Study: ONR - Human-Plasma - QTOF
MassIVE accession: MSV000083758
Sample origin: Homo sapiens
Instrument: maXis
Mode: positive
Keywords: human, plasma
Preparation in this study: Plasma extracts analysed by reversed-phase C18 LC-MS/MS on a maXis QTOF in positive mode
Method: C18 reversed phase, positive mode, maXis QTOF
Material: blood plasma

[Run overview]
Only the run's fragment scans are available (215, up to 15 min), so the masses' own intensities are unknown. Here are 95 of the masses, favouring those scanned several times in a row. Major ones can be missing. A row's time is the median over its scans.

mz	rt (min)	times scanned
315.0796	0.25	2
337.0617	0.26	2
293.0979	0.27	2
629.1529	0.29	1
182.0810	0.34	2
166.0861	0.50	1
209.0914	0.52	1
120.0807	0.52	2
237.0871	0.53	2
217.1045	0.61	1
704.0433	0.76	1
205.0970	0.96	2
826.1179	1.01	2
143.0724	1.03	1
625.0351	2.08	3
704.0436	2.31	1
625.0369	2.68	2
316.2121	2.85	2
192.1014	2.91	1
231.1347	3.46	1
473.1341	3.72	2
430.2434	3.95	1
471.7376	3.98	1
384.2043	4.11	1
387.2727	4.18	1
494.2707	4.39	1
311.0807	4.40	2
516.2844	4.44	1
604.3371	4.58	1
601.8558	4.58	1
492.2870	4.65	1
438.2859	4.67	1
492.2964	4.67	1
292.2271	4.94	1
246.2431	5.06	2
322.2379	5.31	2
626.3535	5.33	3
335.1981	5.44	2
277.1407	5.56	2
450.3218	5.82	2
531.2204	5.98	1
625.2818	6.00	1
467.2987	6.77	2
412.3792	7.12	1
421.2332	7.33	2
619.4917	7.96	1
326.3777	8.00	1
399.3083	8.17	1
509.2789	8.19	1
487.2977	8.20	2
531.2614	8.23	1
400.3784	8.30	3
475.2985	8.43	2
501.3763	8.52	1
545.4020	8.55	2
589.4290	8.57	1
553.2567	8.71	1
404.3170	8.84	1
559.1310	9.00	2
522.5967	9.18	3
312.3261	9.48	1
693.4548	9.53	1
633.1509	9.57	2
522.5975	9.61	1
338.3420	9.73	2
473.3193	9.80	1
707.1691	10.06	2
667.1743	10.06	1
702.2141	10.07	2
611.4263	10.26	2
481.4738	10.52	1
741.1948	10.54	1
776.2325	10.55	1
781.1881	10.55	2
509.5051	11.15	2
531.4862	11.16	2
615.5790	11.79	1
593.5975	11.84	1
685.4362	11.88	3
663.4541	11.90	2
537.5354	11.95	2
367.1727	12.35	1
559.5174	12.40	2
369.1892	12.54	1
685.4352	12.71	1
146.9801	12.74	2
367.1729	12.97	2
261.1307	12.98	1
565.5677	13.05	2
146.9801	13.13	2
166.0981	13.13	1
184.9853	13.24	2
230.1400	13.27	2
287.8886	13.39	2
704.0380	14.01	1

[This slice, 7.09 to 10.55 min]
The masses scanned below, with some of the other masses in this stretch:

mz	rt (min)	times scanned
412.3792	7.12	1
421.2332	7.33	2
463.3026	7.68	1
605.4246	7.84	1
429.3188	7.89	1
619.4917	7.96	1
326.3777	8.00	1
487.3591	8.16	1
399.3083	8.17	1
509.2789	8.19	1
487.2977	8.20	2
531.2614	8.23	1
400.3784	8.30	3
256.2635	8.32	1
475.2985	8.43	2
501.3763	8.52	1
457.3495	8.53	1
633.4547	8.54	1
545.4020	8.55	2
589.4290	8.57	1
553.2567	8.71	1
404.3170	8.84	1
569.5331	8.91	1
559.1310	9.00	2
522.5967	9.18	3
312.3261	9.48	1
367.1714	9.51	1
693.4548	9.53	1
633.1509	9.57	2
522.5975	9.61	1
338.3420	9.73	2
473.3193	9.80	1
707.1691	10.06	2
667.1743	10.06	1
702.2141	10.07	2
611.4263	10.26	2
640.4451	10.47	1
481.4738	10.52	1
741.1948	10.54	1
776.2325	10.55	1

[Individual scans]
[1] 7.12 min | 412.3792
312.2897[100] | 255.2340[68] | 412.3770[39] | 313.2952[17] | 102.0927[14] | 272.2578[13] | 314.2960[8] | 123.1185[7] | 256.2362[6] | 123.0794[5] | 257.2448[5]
C25H50NO3+; most likely C25H49NO3 as [M+H]+. No structure assigned. A better scan would help confirm this. Estimated probability 0.86.
Structure candidates for C25H49NO3 [M+H]+, most likely first:
- CCCCCCCCCCCCCC(=O)OCCN1C(C)(C)CC(O)CC1(C)C (in silico), p=0.18
- something else, p=0.82
Assigned peaks:
- 412.3770 = C25H50NO3+ (precursor)
- 312.2897 = C19H38NO2+
- 272.2578 = C16H34NO2+
- 123.0794 = C8H11O+

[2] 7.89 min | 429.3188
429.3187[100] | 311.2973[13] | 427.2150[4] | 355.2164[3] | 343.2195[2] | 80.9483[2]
Tentative composition C24H45O6+. A better scan would help confirm this.

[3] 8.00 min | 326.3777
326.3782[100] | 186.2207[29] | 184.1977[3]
Tentatively Didecyl-dimethylammonium, CCCCCCCCCC[N+](C)(C)CCCCCCCCCC or a related isomer (C22H48N, [M]+). Estimated probability 0.57. Class: Organonitrogen compounds.
Assigned peaks:
- 326.3782 = C22H48N+ (precursor)
- 186.2207 = C12H28N+

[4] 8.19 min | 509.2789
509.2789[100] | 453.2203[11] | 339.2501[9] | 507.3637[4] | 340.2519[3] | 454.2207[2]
Ion formula C29H43NaO4P+; adduct and structure open. Another ion of the same compound would help confirm this.

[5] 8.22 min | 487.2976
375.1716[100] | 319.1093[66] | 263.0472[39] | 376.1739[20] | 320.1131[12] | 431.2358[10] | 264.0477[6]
[M+H]+ of C29H43O4P; best candidate, uncertain: CC(C)(C)c1cc2c(c(C(C)(C)C)c1)OP(=O)(O)Oc1c(cc(C(C)(C)C)cc1C(C)(C)C)C2. Estimated probability 0.53. Class: Organic phosphoric acids and derivatives.
Structure candidates for C29H43O4P [M+H]+, most likely first:
- CC(C)(C)c1cc2c(c(C(C)(C)C)c1)OP(=O)(O)Oc1c(cc(C(C)(C)C)cc1C(C)(C)C)C2, p=0.53
- CC(C)(C)c1ccc2c(C(C)(C)C)c1Cc1c(C(C)(C)C)ccc(c1C(C)(C)C)OP(=O)(O)O2, p=0.04
- COP1(=O)Oc2c(cc(C(C)(C)C)cc2C(C)(C)C)-c2cc(C(C)(C)C)cc(C(C)(C)C)c2O1, p=0.04
- CC(C)(C)c1cc2c(c(C(C)(C)C)c1)Cc1c(cc(C(C)(C)C)cc1C(C)(C)C)OP(=O)(O)O2, p=0.04
- something else, p=0.35
Assigned peaks:
- 431.2358 = C25H36O4P+ (loss of C4H8)
- 375.1716 = C21H28O4P+
- 319.1093 = C17H20O4P+
- 263.0472 = C13H12O4P+

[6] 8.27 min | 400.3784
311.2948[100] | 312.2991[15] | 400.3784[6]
Tentative composition C24H50NO3+. Estimated probability 0.86.
Structure candidates for C24H50NO3 [M]+, most likely first:
- 2-hydroxyethyl-dimethyl-(2-octadecanoyloxyethyl)azanium, CCCCCCCCCCCCCCCCCC(=O)OCC[N+](C)(C)CCO, p=0.45
- something else, p=0.55
Assigned peaks:
- 400.3784 = C24H50NO3+ (precursor)
- 311.2948 = C20H39O2+ (loss of C4H11NO)

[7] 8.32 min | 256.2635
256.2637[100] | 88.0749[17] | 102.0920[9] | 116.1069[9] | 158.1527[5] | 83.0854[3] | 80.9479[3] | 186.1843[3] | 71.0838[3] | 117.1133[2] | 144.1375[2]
[M+H]+ of C16H33NO; probably Palmitamide, CCCCCCCCCCCCCCCC(N)=O or a near isomer. Estimated probability 0.73. Class: Fatty Acyls.
Assigned peaks:
- 256.2637 = C16H34NO+ (precursor)
- 186.1843 = C11H24NO+ (loss of C5H10)
- 158.1527 = C9H20NO+ (loss of C7H14)
- 144.1375 = C8H18NO+
- 116.1069 = C6H14NO+
- 102.0920 = C5H12NO+
- 88.0749 = C4H10NO+
- 83.0854 = C6H11+

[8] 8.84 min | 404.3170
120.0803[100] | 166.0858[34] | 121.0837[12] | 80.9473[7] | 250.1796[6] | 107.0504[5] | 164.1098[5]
[M+H]+ of C25H41NO3; probably Phe-C16:0, CCCCCCCCCCCCCCCC(=O)NC(Cc1ccccc1)C(=O)O or a near isomer. Estimated probability 0.86. Class: Carboxylic acids and derivatives.
Assigned peaks:
- 250.1796 = C15H24NO2+
- 166.0858 = C9H12NO2+
- 120.0803 = C8H10N+

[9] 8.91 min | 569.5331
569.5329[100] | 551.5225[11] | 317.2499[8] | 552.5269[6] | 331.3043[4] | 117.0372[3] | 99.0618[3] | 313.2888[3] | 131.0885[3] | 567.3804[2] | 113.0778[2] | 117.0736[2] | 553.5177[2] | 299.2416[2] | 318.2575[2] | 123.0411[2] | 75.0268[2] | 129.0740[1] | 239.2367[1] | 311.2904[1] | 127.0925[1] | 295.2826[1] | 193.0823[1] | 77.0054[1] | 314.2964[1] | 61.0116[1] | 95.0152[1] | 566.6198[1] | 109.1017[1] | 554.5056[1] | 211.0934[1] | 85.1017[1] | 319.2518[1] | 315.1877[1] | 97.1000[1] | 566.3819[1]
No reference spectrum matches. Formula candidates: C36H73O2S+ 0.14. Neutral losses: H2O to 551.5225. Fragments with one fitting formula: 109.1017 C8H13+, 85.1017 C6H13+.

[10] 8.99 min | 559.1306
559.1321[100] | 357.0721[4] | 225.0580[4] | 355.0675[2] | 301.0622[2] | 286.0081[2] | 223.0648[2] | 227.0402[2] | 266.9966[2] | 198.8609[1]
Reads as siloxane background ion. A better scan would help confirm this. Estimated probability 0.93.

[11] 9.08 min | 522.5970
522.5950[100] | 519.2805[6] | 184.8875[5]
Tentative composition C36H76N+. A better scan would help confirm this.

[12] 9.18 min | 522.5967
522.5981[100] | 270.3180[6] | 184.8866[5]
Tentative composition C36H76N+. A better scan would help confirm this.

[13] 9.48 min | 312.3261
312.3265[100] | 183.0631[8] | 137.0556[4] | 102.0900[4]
Tentative composition C20H42NO+.

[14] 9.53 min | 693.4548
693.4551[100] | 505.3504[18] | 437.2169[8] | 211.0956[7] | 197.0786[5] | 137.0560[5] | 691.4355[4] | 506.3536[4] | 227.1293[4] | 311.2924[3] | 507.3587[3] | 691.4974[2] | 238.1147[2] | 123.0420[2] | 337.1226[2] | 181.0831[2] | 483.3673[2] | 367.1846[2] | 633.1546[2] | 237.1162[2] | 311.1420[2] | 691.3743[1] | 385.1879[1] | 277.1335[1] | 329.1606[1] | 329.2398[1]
Ion formula C37H66NaO10+; adduct and structure open. A better scan would help confirm this.

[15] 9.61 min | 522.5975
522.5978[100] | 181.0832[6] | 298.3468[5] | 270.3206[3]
Ion formula C36H76N+; adduct and structure open.

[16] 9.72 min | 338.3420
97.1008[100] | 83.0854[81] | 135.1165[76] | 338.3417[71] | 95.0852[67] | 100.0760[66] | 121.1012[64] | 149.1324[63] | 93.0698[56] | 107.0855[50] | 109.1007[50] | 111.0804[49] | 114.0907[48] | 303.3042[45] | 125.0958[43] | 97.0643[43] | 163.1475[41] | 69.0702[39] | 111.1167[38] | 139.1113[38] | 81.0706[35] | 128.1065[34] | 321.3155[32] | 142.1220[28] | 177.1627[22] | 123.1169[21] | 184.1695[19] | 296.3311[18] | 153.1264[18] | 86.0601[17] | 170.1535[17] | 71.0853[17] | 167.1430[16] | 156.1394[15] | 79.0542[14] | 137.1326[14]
C22H44NO+; most likely C22H43NO as [M+H]+. No structure assigned. Estimated probability 0.97.
Assigned peaks:
- 338.3417 = C22H44NO+ (precursor)
- 321.3155 = C22H41O+ (loss of NH3)
- 303.3042 = C22H39+ (loss of H2O + NH3)
- 296.3311 = C20H42N+ (loss of C2H2O)
- 184.1695 = C11H22NO+
- 177.1627 = C13H21+
- 170.1535 = C10H20NO+
- 167.1430 = C11H19O+
- 163.1475 = C12H19+
- 153.1264 = C10H17O+
- 149.1324 = C11H17+
- 142.1220 = C8H16NO+
- 139.1113 = C9H15O+
- 137.1326 = C10H17+
- 135.1165 = C10H15+
- 128.1065 = C7H14NO+
- 125.0958 = C8H13O+
- 123.1169 = C9H15+
- 121.1012 = C9H13+
- 114.0907 = C6H12NO+
- 111.1167 = C8H15+
- 111.0804 = C7H11O+
- 109.1007 = C8H13+
- 107.0855 = C8H11+
- 100.0760 = C5H10NO+
- 97.1008 = C7H13+
- 97.0643 = C6H9O+
- 95.0852 = C7H11+
- 93.0698 = C7H9+
- 86.0601 = C4H8NO+
- 83.0854 = C6H11+
- 81.0706 = C6H9+
- 79.0542 = C6H7+
- 71.0853 = C5H11+
- 69.0702 = C5H9+

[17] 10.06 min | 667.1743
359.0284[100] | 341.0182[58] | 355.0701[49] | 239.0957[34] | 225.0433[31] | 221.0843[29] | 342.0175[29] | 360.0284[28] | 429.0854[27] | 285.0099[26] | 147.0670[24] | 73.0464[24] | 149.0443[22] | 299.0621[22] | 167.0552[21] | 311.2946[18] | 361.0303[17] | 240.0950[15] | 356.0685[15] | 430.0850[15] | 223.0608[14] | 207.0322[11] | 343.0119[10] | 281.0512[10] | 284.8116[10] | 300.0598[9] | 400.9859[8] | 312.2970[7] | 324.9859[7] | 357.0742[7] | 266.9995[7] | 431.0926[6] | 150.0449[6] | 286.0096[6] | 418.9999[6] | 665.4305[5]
Reads as siloxane background ion. Estimated probability 0.95.

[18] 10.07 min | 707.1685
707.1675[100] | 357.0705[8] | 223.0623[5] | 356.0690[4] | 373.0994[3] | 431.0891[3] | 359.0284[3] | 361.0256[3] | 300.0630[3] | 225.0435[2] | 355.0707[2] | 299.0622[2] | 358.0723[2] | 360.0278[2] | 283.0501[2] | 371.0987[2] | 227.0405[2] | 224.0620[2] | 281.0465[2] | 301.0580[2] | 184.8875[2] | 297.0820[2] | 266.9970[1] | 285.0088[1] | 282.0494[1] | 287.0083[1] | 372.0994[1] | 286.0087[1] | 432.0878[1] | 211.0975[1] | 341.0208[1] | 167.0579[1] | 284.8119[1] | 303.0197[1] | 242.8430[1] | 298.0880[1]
Reads as siloxane background ion. A better scan would help confirm this. Estimated probability 0.93.

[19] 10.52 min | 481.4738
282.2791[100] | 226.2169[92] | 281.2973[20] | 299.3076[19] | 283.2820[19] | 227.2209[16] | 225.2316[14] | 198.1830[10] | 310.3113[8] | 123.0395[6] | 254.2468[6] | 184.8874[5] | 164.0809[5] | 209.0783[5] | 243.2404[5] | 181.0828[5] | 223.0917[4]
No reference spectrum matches. Formula candidates: C30H61N2O2+ 0.40.

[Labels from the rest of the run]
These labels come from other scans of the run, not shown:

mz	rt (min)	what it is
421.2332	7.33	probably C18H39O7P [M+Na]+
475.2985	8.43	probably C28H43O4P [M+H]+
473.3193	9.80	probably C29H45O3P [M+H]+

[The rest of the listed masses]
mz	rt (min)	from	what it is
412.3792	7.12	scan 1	probably C25H49NO3 [M+H]+
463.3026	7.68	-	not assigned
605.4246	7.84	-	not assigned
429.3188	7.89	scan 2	tentatively C24H45O6+
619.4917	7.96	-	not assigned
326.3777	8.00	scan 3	tentatively Didecyl-dimethylammonium or an isomer, C22H48N [M]+, usually a lab contaminant
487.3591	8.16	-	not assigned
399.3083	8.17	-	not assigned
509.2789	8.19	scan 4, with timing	probably [M+Na]+ of the molecule that gives 487.2977 (C29H43O4P), usually a lab contaminant
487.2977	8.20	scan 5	tentatively CC(C)(C)c1cc2c(c(C(C)(C)C)c1)OP(=O)(O)Oc1c(cc(C(C)(C)C)cc1C(C)(C)C)C2, C29H43O4P [M+H]+, usually a lab contaminant
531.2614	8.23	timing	probably [M+2Na-H]+ of the molecule that gives 487.2977 (C29H43O4P), usually a lab contaminant
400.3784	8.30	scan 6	tentatively C24H50NO3+
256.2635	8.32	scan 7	likely Palmitamide or an isomer, C16H33NO [M+H]+, usually a lab contaminant
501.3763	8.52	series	probably an ethoxylated polymer, in a series 44.026 Da apart in neutral mass
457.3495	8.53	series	probably an ethoxylated polymer, in a series 44.026 Da apart in neutral mass
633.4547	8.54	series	probably an ethoxylated polymer, in a series 44.026 Da apart in neutral mass
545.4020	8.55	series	probably an ethoxylated polymer, in a series 44.026 Da apart in neutral mass
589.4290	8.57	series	probably an ethoxylated polymer, in a series 44.026 Da apart in neutral mass
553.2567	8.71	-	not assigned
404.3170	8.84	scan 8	likely Phe-C16:0 or an isomer, C25H41NO3 [M+H]+
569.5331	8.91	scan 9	not assigned
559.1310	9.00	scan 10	probably a siloxane background ion
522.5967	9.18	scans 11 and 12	tentatively C36H76N+
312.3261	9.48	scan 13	tentatively C20H42NO+
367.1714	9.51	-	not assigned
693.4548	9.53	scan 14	probably C37H66NaO10+
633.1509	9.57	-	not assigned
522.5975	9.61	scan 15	probably C36H76N+
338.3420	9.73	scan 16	probably C22H43NO [M+H]+
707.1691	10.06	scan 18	probably a siloxane background ion
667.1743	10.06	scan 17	probably a siloxane background ion
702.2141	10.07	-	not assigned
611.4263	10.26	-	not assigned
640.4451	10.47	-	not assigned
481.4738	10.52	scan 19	not assigned
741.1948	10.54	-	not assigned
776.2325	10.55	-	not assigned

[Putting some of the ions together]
- At 8.20 min, 3 masses probably come from one molecule, tentatively CC(C)(C)c1cc2c(c(C(C)(C)C)c1)OP(=O)(O)Oc1c(cc(C(C)(C)C)cc1C(C)(C)C)C2 (C29H43O4P), usually a lab contaminant: 487.2977 [M+H]+, 509.2789 [M+Na]+ and 531.2614 [M+2Na-H]+.